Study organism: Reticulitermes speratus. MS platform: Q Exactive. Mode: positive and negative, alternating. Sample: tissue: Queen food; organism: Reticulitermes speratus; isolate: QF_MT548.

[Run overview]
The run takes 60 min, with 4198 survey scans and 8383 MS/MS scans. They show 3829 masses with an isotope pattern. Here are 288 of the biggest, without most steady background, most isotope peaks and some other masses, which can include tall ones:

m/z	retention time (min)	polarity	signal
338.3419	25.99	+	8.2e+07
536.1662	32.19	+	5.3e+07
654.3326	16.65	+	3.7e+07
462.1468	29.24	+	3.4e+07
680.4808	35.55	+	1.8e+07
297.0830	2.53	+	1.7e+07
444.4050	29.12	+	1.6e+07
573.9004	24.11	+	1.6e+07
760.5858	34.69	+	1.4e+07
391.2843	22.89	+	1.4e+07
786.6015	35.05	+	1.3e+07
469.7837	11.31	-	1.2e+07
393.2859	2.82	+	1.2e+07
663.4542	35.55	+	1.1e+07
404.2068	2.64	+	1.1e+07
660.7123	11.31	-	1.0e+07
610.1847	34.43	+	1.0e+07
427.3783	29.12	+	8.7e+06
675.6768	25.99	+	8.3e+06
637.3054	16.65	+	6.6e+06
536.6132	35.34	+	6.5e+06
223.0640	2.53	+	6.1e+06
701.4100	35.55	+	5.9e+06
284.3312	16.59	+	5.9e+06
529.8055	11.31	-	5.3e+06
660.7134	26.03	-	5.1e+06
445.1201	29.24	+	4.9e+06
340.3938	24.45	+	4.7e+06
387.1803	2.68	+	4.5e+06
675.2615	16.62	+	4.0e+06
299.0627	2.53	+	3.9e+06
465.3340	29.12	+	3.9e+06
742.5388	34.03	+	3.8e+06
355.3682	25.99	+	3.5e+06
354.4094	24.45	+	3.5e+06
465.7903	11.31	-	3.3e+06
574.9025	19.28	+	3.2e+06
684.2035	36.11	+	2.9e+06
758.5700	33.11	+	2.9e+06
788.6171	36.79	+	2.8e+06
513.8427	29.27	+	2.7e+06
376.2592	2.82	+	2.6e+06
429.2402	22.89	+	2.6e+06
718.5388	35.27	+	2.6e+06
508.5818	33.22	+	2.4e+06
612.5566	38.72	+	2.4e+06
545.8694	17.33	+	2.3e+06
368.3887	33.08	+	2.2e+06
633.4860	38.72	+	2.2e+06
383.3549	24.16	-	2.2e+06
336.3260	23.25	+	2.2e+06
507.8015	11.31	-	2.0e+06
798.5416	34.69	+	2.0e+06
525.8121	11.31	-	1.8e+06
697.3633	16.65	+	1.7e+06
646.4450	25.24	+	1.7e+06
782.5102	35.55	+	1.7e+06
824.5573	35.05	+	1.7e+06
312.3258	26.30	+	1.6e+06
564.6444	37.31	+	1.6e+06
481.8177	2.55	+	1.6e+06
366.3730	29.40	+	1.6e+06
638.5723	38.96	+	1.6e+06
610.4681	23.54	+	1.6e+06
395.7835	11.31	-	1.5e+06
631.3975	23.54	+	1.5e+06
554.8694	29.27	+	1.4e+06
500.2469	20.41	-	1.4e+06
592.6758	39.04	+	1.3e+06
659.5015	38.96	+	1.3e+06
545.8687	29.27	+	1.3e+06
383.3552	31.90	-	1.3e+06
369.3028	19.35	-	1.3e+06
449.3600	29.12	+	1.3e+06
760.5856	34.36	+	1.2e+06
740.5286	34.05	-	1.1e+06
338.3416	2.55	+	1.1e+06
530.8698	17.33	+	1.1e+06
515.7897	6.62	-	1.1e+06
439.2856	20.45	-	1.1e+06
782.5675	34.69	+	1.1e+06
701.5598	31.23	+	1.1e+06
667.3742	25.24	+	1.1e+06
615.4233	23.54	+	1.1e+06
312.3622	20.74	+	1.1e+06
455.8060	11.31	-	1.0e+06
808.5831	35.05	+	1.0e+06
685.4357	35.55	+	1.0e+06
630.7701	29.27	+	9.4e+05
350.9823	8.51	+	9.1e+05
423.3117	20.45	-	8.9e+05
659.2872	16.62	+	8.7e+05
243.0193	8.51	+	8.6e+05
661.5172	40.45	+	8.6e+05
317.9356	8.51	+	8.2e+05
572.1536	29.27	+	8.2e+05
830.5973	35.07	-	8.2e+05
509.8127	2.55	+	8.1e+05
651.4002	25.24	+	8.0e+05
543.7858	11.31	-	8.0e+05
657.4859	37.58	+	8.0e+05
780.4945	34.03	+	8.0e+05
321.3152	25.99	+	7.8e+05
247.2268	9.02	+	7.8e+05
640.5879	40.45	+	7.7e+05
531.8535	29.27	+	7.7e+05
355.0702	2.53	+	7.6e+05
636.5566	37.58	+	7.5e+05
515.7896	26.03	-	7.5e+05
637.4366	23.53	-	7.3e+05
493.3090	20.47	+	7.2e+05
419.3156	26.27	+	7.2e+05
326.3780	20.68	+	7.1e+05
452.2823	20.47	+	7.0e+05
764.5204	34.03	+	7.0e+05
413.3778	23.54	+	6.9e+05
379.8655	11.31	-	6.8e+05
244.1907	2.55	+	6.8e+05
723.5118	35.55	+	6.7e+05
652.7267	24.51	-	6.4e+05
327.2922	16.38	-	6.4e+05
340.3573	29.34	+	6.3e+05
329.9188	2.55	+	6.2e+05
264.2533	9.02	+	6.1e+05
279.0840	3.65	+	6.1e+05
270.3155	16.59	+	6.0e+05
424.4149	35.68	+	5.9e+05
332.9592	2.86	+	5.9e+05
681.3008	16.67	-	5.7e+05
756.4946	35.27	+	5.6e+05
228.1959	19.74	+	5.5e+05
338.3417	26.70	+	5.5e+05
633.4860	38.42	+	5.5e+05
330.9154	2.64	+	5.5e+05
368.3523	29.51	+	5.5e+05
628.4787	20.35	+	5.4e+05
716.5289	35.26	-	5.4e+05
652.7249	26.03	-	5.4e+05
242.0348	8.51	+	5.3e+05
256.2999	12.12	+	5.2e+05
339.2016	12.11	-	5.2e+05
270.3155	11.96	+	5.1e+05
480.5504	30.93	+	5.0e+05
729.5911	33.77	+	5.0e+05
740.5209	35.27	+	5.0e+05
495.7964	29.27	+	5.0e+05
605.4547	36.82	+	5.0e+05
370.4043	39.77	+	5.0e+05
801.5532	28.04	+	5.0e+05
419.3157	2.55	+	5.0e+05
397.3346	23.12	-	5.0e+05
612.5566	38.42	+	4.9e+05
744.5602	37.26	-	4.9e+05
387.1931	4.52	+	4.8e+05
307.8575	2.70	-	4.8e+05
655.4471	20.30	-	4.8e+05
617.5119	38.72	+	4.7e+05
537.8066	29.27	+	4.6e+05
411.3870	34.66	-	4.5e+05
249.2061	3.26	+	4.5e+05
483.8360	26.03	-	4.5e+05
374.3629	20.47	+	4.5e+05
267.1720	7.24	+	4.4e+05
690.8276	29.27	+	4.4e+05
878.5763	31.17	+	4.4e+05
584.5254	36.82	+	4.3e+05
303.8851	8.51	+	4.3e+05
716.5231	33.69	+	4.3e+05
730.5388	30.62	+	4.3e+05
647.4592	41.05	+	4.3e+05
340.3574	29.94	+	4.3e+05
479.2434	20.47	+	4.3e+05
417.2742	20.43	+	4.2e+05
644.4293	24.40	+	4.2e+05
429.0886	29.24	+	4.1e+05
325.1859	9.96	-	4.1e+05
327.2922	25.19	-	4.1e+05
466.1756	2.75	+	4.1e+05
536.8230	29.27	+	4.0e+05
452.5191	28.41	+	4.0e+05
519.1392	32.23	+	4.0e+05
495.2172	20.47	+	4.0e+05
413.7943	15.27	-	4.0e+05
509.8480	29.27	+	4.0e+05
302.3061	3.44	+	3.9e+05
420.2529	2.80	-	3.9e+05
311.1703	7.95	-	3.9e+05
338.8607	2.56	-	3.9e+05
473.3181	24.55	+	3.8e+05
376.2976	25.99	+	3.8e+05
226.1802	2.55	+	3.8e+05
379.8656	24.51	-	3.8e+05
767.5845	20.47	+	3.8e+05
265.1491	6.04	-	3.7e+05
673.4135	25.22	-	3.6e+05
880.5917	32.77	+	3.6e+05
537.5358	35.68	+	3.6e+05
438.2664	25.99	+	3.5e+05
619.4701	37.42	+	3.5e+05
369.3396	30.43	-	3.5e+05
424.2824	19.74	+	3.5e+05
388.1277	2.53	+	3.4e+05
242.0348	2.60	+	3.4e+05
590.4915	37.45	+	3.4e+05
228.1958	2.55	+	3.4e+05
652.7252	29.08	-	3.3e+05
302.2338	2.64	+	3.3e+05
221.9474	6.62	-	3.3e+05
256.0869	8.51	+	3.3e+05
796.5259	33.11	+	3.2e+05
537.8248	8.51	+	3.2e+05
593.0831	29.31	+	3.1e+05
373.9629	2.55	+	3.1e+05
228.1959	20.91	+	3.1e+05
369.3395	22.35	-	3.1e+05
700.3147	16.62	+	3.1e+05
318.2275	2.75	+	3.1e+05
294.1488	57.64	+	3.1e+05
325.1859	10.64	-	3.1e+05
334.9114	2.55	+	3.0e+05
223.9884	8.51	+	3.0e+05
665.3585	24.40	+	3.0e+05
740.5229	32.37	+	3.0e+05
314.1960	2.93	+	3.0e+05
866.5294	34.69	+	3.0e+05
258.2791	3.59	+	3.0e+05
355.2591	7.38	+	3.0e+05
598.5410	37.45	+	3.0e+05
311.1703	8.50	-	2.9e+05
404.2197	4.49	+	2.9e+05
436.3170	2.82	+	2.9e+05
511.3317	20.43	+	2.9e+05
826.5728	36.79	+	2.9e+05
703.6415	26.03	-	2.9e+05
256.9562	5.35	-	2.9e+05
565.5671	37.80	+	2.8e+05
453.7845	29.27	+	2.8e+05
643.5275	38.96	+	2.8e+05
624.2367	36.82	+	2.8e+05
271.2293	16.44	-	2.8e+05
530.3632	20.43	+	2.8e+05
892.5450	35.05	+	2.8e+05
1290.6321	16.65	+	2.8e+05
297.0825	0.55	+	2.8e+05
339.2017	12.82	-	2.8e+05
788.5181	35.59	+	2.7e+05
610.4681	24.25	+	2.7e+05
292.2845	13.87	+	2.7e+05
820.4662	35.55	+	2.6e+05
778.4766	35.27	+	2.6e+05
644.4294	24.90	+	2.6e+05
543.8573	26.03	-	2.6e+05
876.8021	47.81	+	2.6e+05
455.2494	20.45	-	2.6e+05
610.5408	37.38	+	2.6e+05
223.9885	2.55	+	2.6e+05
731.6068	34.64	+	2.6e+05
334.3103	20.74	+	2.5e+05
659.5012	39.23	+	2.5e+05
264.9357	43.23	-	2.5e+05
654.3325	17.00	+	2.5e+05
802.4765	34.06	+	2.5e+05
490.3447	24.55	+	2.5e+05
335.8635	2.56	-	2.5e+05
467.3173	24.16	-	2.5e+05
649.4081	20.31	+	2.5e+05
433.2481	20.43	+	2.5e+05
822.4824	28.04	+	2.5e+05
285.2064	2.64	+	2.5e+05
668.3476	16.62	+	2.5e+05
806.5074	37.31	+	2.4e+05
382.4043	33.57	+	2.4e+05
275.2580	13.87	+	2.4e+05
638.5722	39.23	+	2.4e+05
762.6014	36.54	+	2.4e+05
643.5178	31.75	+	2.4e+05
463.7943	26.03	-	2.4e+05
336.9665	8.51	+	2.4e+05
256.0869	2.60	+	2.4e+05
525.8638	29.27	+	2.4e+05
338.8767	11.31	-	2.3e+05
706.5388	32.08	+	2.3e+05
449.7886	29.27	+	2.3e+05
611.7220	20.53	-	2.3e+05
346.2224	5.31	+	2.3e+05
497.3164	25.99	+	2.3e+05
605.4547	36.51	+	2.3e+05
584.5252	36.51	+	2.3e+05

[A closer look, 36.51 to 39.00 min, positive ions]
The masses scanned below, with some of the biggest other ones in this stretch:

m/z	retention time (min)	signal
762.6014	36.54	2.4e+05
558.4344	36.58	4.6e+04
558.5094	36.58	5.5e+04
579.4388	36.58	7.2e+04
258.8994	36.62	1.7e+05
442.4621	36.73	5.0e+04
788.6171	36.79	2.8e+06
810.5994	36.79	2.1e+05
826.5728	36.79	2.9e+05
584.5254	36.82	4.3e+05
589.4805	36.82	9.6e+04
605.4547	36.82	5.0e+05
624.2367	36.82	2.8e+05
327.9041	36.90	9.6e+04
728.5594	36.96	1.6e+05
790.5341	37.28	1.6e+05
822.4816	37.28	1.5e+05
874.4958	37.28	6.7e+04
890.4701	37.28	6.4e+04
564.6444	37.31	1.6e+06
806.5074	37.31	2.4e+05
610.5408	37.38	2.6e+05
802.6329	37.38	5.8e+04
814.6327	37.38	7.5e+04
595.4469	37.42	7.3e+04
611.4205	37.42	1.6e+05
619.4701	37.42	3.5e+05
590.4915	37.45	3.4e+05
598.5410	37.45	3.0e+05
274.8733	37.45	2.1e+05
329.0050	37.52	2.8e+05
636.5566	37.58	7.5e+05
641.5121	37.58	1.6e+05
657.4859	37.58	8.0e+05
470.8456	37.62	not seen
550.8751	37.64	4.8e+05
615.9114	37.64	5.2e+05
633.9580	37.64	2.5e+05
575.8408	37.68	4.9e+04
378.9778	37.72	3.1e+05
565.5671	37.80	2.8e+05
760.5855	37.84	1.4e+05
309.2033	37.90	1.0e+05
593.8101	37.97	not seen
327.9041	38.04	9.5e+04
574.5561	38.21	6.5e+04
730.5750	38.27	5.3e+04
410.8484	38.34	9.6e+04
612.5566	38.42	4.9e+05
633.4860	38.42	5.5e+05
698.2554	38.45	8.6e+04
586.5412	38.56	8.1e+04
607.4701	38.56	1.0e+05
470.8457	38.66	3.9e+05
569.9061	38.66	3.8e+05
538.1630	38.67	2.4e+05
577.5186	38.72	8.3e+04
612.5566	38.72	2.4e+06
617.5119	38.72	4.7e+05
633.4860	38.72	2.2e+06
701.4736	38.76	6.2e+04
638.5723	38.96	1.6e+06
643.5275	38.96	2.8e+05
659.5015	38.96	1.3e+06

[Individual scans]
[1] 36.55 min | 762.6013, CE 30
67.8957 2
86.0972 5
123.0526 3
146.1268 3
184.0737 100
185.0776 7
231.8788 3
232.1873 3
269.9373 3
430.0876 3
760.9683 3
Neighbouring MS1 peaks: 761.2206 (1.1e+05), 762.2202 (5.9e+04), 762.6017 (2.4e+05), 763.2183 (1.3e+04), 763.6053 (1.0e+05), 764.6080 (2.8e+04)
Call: PC 34:0, C42H84NO8P, [M+H]+; phosphatidylcholine by its class-specific fragments.
Annotated peaks: 86.0972 C5H12N+; 184.0737 C5H15NO4P+

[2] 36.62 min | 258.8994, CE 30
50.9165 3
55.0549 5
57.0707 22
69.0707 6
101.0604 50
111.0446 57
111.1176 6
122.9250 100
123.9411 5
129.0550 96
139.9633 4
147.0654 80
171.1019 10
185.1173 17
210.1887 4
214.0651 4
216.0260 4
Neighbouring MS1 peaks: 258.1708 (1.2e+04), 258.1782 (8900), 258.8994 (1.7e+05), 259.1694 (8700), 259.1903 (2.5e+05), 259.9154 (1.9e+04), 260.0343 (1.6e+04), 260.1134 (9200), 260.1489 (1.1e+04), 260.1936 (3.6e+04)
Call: No formula scored well. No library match. The spectrum may be mixed.

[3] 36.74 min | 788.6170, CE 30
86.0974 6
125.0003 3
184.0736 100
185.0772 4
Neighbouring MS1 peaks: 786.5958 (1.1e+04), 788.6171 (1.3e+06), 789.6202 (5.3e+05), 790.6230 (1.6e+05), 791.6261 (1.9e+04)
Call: Level 3: PC 36:1 | C44H86NO8P | [M+H]+.
Annotated peaks: 86.0974 C5H12N+; 184.0736 C5H15NO4P+

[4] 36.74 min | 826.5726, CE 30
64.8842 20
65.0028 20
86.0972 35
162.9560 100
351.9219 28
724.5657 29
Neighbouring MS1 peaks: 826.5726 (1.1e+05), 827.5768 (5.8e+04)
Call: Appears at about the same time as scan 3, and together they fit one molecule, C44H86NO8P, as [M+H]+ there and [M+K]+ here. [M+K]+ of PC 36:1, C44H86NO8P. This ion alone may not settle the call. (p = 0.90).
Annotated peaks: 65.0028 C4HO+; 86.0972 C5H12N+; 162.9560 C2H5KO4P+

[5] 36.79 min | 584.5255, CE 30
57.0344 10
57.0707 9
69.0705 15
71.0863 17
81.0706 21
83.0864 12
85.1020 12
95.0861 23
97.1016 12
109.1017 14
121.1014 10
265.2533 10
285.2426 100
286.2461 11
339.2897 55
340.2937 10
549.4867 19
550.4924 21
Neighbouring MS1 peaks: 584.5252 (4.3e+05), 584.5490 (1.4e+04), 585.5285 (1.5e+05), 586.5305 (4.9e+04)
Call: Level 3: DG 14:0_18:1 | C35H66O5 | [M+NH4]+.
Annotated peaks: 57.0344 C3H5O+; 57.0707 C4H9+; 69.0705 C5H9+; 71.0863 C5H11+; 81.0706 C6H9+; 83.0864 C6H11+; 85.1020 C6H13+; 95.0861 C7H11+; 97.1016 C7H13+; 109.1017 C8H13+; 121.1014 C9H13+; 265.2533 C18H33O+; 285.2426 C17H33O3+; 339.2897 C21H39O3+

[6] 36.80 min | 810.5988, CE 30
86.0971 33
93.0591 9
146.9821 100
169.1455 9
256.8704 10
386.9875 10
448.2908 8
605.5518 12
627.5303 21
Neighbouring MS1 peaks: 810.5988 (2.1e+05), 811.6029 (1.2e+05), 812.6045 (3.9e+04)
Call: Comes out with scan 3, and the two masses fit one molecule, C44H86NO8P, as [M+H]+ there and [M+Na]+ here. [M+Na]+ of PC 36:1, C44H86NO8P. This ion alone may not settle the call. (p = 0.90).
Annotated peaks: 86.0971 C5H12N+; 146.9821 C2H5NaO4P+; 605.5518 C39H73O4+

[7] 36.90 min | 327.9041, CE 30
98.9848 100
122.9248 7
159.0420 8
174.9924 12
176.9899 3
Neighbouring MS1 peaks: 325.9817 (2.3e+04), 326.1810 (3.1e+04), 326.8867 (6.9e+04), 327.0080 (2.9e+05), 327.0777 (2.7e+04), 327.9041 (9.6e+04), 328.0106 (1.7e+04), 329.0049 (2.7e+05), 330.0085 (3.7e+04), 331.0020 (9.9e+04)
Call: Likely inorganic or metal-containing ion. (p = 0.80)

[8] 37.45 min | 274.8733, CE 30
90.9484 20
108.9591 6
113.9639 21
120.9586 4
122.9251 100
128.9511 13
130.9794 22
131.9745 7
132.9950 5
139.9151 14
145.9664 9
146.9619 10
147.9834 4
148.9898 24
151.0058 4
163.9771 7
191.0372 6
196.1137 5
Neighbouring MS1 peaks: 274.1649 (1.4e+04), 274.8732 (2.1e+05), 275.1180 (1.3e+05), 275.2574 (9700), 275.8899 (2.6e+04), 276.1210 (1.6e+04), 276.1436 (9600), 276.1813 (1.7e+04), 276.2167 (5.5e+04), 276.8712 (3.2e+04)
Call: Likely inorganic or metal-containing ion. (p = 0.80)

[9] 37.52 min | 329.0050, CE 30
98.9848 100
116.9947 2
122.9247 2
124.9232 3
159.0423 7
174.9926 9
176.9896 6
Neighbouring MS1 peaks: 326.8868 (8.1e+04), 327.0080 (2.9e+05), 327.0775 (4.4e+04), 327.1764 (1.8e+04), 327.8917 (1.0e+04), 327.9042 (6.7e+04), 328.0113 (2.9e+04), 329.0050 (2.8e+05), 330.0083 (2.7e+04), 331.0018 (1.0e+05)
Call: Formula candidates: C7H11ClN4O7P+, score 0.10. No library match.

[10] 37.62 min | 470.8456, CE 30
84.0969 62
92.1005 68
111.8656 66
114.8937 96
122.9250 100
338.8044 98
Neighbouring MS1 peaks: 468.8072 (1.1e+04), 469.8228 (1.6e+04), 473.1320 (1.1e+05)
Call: Likely inorganic or metal-containing ion. (p = 0.65)

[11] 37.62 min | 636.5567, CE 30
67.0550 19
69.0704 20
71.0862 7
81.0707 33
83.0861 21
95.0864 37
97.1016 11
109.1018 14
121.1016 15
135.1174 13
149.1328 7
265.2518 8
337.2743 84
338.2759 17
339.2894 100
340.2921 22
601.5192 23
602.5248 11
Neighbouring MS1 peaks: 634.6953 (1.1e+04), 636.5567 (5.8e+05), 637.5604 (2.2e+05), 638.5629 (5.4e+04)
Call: diacylglycerol; DG 18:1_18:2; C39H70O5; [M+NH4]+.
Annotated peaks: 67.0550 C5H7+; 69.0704 C5H9+; 71.0862 C5H11+; 81.0707 C6H9+; 83.0861 C6H11+; 95.0864 C7H11+; 97.1016 C7H13+; 109.1018 C8H13+; 121.1016 C9H13+; 135.1174 C10H15+; 149.1328 C11H17+; 337.2743 C21H37O3+; 339.2894 C21H39O3+; 601.5192 C39H69O4+ (H2O + NH3 lost)

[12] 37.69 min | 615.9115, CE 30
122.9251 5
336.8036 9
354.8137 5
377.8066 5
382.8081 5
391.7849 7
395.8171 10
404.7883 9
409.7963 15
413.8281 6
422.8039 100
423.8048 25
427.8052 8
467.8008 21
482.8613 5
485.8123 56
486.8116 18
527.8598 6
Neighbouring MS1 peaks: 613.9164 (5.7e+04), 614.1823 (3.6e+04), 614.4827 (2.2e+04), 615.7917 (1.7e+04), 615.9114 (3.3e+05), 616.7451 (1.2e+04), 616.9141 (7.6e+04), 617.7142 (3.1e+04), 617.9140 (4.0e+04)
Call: Likely inorganic or metal-containing ion. (p = 0.80)

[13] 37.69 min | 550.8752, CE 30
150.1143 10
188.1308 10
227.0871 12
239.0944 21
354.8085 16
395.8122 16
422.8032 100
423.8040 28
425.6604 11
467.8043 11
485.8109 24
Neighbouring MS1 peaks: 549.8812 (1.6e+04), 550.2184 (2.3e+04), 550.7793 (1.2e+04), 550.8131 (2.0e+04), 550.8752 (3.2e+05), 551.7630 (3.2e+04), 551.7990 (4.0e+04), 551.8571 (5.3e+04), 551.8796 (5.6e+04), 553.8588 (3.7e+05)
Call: Likely inorganic or metal-containing ion. (p = 0.65)

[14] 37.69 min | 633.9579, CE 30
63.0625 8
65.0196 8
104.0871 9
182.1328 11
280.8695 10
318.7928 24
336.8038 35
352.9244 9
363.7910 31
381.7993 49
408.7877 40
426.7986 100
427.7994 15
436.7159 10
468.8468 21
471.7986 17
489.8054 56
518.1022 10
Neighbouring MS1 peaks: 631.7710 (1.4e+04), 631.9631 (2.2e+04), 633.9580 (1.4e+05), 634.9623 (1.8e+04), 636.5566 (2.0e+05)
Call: Likely inorganic or metal-containing ion. (p = 0.80)

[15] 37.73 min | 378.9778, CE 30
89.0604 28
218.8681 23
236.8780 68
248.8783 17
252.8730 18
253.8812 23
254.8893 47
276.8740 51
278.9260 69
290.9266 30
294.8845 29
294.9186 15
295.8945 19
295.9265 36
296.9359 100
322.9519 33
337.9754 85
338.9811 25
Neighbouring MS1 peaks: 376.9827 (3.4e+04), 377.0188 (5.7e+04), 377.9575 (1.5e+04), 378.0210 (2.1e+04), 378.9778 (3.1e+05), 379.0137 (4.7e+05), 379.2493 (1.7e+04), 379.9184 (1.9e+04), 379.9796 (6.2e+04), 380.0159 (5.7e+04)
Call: Likely inorganic or metal-containing ion. (p = 0.80) The spectrum may be mixed.

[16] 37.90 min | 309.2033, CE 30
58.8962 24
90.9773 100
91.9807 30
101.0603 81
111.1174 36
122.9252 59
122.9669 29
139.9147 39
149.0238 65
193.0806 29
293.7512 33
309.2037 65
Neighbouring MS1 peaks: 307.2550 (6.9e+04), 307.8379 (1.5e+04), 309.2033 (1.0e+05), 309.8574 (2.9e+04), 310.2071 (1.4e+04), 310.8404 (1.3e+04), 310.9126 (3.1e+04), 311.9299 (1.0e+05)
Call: Best ion formula, uncertain: C16H30NaO4+. This ion alone may not settle the call. Much of the strong signal is not assigned to this ion.

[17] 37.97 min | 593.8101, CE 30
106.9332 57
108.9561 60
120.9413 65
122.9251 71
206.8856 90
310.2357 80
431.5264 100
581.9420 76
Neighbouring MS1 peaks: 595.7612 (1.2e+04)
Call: Likely inorganic or metal-containing ion. (p = 0.65)

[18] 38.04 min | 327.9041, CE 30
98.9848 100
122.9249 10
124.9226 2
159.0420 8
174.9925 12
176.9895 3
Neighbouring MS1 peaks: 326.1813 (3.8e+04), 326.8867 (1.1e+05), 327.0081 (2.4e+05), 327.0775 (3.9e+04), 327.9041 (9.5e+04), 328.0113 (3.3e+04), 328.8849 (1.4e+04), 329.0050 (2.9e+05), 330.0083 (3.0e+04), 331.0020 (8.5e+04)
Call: Likely inorganic or metal-containing ion. (p = 0.80)

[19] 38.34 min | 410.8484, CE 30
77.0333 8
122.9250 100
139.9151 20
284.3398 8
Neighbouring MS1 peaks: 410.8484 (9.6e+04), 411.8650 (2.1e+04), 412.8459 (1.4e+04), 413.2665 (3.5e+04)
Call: Likely inorganic or metal-containing ion. (p = 0.65)

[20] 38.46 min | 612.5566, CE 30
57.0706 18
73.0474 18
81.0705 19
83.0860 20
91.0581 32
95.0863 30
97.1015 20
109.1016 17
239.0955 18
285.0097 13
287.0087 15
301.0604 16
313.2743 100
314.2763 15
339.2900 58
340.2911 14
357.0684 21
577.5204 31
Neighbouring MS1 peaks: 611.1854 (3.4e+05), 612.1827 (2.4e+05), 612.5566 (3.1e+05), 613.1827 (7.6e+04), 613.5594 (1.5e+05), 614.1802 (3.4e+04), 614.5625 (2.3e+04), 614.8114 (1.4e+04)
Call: Likely formula C37H70O5 ([M+NH4]+, ion C37H74NO5+). (p = 0.99). Likely class: Glycerolipids.
Annotated peaks: 57.0706 C4H9+; 81.0705 C6H9+; 83.0860 C6H11+; 95.0863 C7H11+; 97.1015 C7H13+; 109.1016 C8H13+; 313.2743 C19H37O3+; 339.2900 C21H39O3+; 577.5204 C37H69O4+ (H2O + NH3 lost)

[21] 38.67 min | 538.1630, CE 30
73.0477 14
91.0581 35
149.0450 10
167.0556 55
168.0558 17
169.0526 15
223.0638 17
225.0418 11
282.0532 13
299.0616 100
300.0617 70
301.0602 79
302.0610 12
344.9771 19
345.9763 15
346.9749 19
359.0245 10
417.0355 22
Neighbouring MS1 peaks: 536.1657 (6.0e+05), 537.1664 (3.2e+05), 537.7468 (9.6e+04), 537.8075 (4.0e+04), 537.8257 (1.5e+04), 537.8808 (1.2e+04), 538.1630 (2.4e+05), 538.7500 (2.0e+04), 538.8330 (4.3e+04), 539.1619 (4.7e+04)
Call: No formula scored well. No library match. The spectrum may be mixed.

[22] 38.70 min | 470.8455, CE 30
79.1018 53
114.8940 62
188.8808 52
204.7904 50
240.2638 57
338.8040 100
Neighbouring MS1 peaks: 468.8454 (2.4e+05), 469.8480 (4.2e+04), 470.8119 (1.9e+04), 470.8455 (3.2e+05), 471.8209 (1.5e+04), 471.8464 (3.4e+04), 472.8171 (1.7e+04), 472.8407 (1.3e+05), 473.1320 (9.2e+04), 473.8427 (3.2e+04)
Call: Likely inorganic or metal-containing ion. (p = 0.65)

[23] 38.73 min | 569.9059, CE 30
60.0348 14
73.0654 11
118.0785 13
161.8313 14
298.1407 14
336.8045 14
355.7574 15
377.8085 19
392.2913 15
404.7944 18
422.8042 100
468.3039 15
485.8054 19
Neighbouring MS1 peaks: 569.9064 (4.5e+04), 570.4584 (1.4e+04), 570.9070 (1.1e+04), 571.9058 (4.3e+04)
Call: Likely inorganic or metal-containing ion. (p = 0.65)

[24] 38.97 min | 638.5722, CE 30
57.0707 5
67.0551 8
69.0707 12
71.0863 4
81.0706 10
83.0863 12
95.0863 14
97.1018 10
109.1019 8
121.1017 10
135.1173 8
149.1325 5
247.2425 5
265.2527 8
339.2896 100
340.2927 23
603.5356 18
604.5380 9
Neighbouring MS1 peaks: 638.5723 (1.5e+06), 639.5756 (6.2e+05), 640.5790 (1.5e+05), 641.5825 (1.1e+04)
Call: DG 18:1_18:1, C39H72O5, [M+NH4]+; diacylglycerol by its class-specific fragments.
Annotated peaks: 57.0707 C4H9+; 67.0551 C5H7+; 69.0707 C5H9+; 71.0863 C5H11+; 81.0706 C6H9+; 83.0863 C6H11+; 95.0863 C7H11+; 97.1018 C7H13+; 109.1019 C8H13+; 121.1017 C9H13+; 135.1173 C10H15+; 149.1325 C11H17+; 247.2425 C18H31+; 265.2527 C18H33O+; 339.2896 C21H39O3+; 603.5356 C39H71O4+ (H2O + NH3 lost)

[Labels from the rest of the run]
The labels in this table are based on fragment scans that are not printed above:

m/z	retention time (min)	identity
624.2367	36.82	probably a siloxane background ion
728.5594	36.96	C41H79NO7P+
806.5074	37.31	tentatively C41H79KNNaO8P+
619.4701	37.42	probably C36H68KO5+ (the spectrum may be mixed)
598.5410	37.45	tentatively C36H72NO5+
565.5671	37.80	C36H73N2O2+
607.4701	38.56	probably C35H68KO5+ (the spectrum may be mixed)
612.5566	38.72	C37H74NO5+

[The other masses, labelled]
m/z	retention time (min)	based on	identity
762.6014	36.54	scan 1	PC 34:0, C42H84NO8P [M+H]+
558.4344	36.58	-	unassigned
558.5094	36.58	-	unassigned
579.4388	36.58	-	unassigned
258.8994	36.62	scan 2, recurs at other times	unassigned (perhaps background, or a peak's tail)
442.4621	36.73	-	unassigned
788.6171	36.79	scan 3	PC 36:1, C44H86NO8P [M+H]+
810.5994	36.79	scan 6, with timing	probably [M+Na]+ of the molecule that gives 788.6171 (PC 36:1)
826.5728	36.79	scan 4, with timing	probably [M+K]+ of the molecule that gives 788.6171 (PC 36:1)
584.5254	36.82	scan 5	DG 14:0_18:1, C35H66O5 [M+NH4]+
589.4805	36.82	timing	probably [M+Na]+ of the molecule that gives 584.5254 (DG 14:0_18:1)
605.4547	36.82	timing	probably [M+K]+ of the molecule that gives 584.5254 (DG 14:0_18:1)
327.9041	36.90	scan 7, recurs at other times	probably an inorganic or metal-containing ion (perhaps background, or a peak's tail)
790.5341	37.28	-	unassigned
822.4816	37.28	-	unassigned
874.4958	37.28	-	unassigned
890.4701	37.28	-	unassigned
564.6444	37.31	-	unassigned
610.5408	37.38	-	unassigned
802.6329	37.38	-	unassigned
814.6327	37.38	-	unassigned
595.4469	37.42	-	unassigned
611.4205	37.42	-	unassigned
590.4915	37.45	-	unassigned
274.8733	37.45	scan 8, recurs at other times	probably an inorganic or metal-containing ion (perhaps background, or a peak's tail)
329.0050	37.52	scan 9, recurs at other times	unassigned (perhaps background, or a peak's tail)
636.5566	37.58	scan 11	DG 18:1_18:2, C39H70O5 [M+NH4]+
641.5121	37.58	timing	probably [M+Na]+ of the molecule that gives 636.5566 (DG 18:1_18:2)
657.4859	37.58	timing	probably [M+K]+ of the molecule that gives 636.5566 (DG 18:1_18:2)
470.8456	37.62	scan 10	probably an inorganic or metal-containing ion (not in the survey scan, so doubtful)
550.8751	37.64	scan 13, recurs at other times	probably an inorganic or metal-containing ion (perhaps background, or a peak's tail)
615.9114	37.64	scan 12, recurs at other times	probably an inorganic or metal-containing ion (perhaps background, or a peak's tail)
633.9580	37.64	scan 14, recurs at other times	probably an inorganic or metal-containing ion (perhaps background, or a peak's tail)
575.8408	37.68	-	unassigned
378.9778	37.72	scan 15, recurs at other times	probably an inorganic or metal-containing ion (perhaps background, or a peak's tail)
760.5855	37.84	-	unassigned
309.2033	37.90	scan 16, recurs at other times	tentatively C16H30NaO4+ (the spectrum may be mixed) (perhaps background, or a peak's tail)
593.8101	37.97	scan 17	probably an inorganic or metal-containing ion (not in the survey scan, so doubtful)
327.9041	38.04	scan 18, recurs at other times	probably an inorganic or metal-containing ion (perhaps background, or a peak's tail)
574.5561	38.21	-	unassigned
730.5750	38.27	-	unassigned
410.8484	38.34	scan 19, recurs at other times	probably an inorganic or metal-containing ion (perhaps background, or a peak's tail)
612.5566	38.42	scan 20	probably C37H70O5 [M+NH4]+
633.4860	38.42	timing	probably [M+K]+ of the molecule that gives 612.5566 (C37H70O5)
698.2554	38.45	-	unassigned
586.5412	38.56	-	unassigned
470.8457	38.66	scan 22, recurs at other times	probably an inorganic or metal-containing ion (perhaps background, or a peak's tail)
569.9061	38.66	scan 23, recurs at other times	probably an inorganic or metal-containing ion (perhaps background, or a peak's tail)
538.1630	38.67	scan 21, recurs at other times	unassigned (perhaps background, or a peak's tail)
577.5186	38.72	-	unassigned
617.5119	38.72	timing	probably [M+Na]+ of the molecule that gives 612.5566 (C37H70O5)
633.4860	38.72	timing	probably [M+K]+ of the molecule that gives 612.5566 (C37H70O5)
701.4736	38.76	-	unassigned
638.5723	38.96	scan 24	DG 18:1_18:1, C39H72O5 [M+NH4]+
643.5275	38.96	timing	probably [M+Na]+ of the molecule that gives 638.5723 (DG 18:1_18:1)
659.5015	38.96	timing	probably [M+K]+ of the molecule that gives 638.5723 (DG 18:1_18:1)

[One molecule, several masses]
- At 36.79 min, 3 masses probably come from one molecule, PC 36:1 (C44H86NO8P): 788.6171 [M+H]+, 810.5994 [M+Na]+ and 826.5728 [M+K]+.
- At 36.82 min, 3 masses probably come from one molecule, DG 14:0_18:1 (C35H66O5): 584.5254 [M+NH4]+, 589.4805 [M+Na]+ and 605.4547 [M+K]+.
- At 37.58 min, 3 masses probably come from one molecule, DG 18:1_18:2 (C39H70O5): 636.5566 [M+NH4]+, 641.5121 [M+Na]+ and 657.4859 [M+K]+.
- At 38.42 min, 2 masses probably come from one molecule, C37H70O5: 612.5566 [M+NH4]+ and 633.4860 [M+K]+.
- At 38.72 min, 3 masses probably come from one molecule, C37H70O5: 612.5566 [M+NH4]+, 617.5119 [M+Na]+ and 633.4860 [M+K]+.
- At 38.96 min, 3 masses probably come from one molecule, DG 18:1_18:1 (C39H72O5): 638.5723 [M+NH4]+, 643.5275 [M+Na]+ and 659.5015 [M+K]+.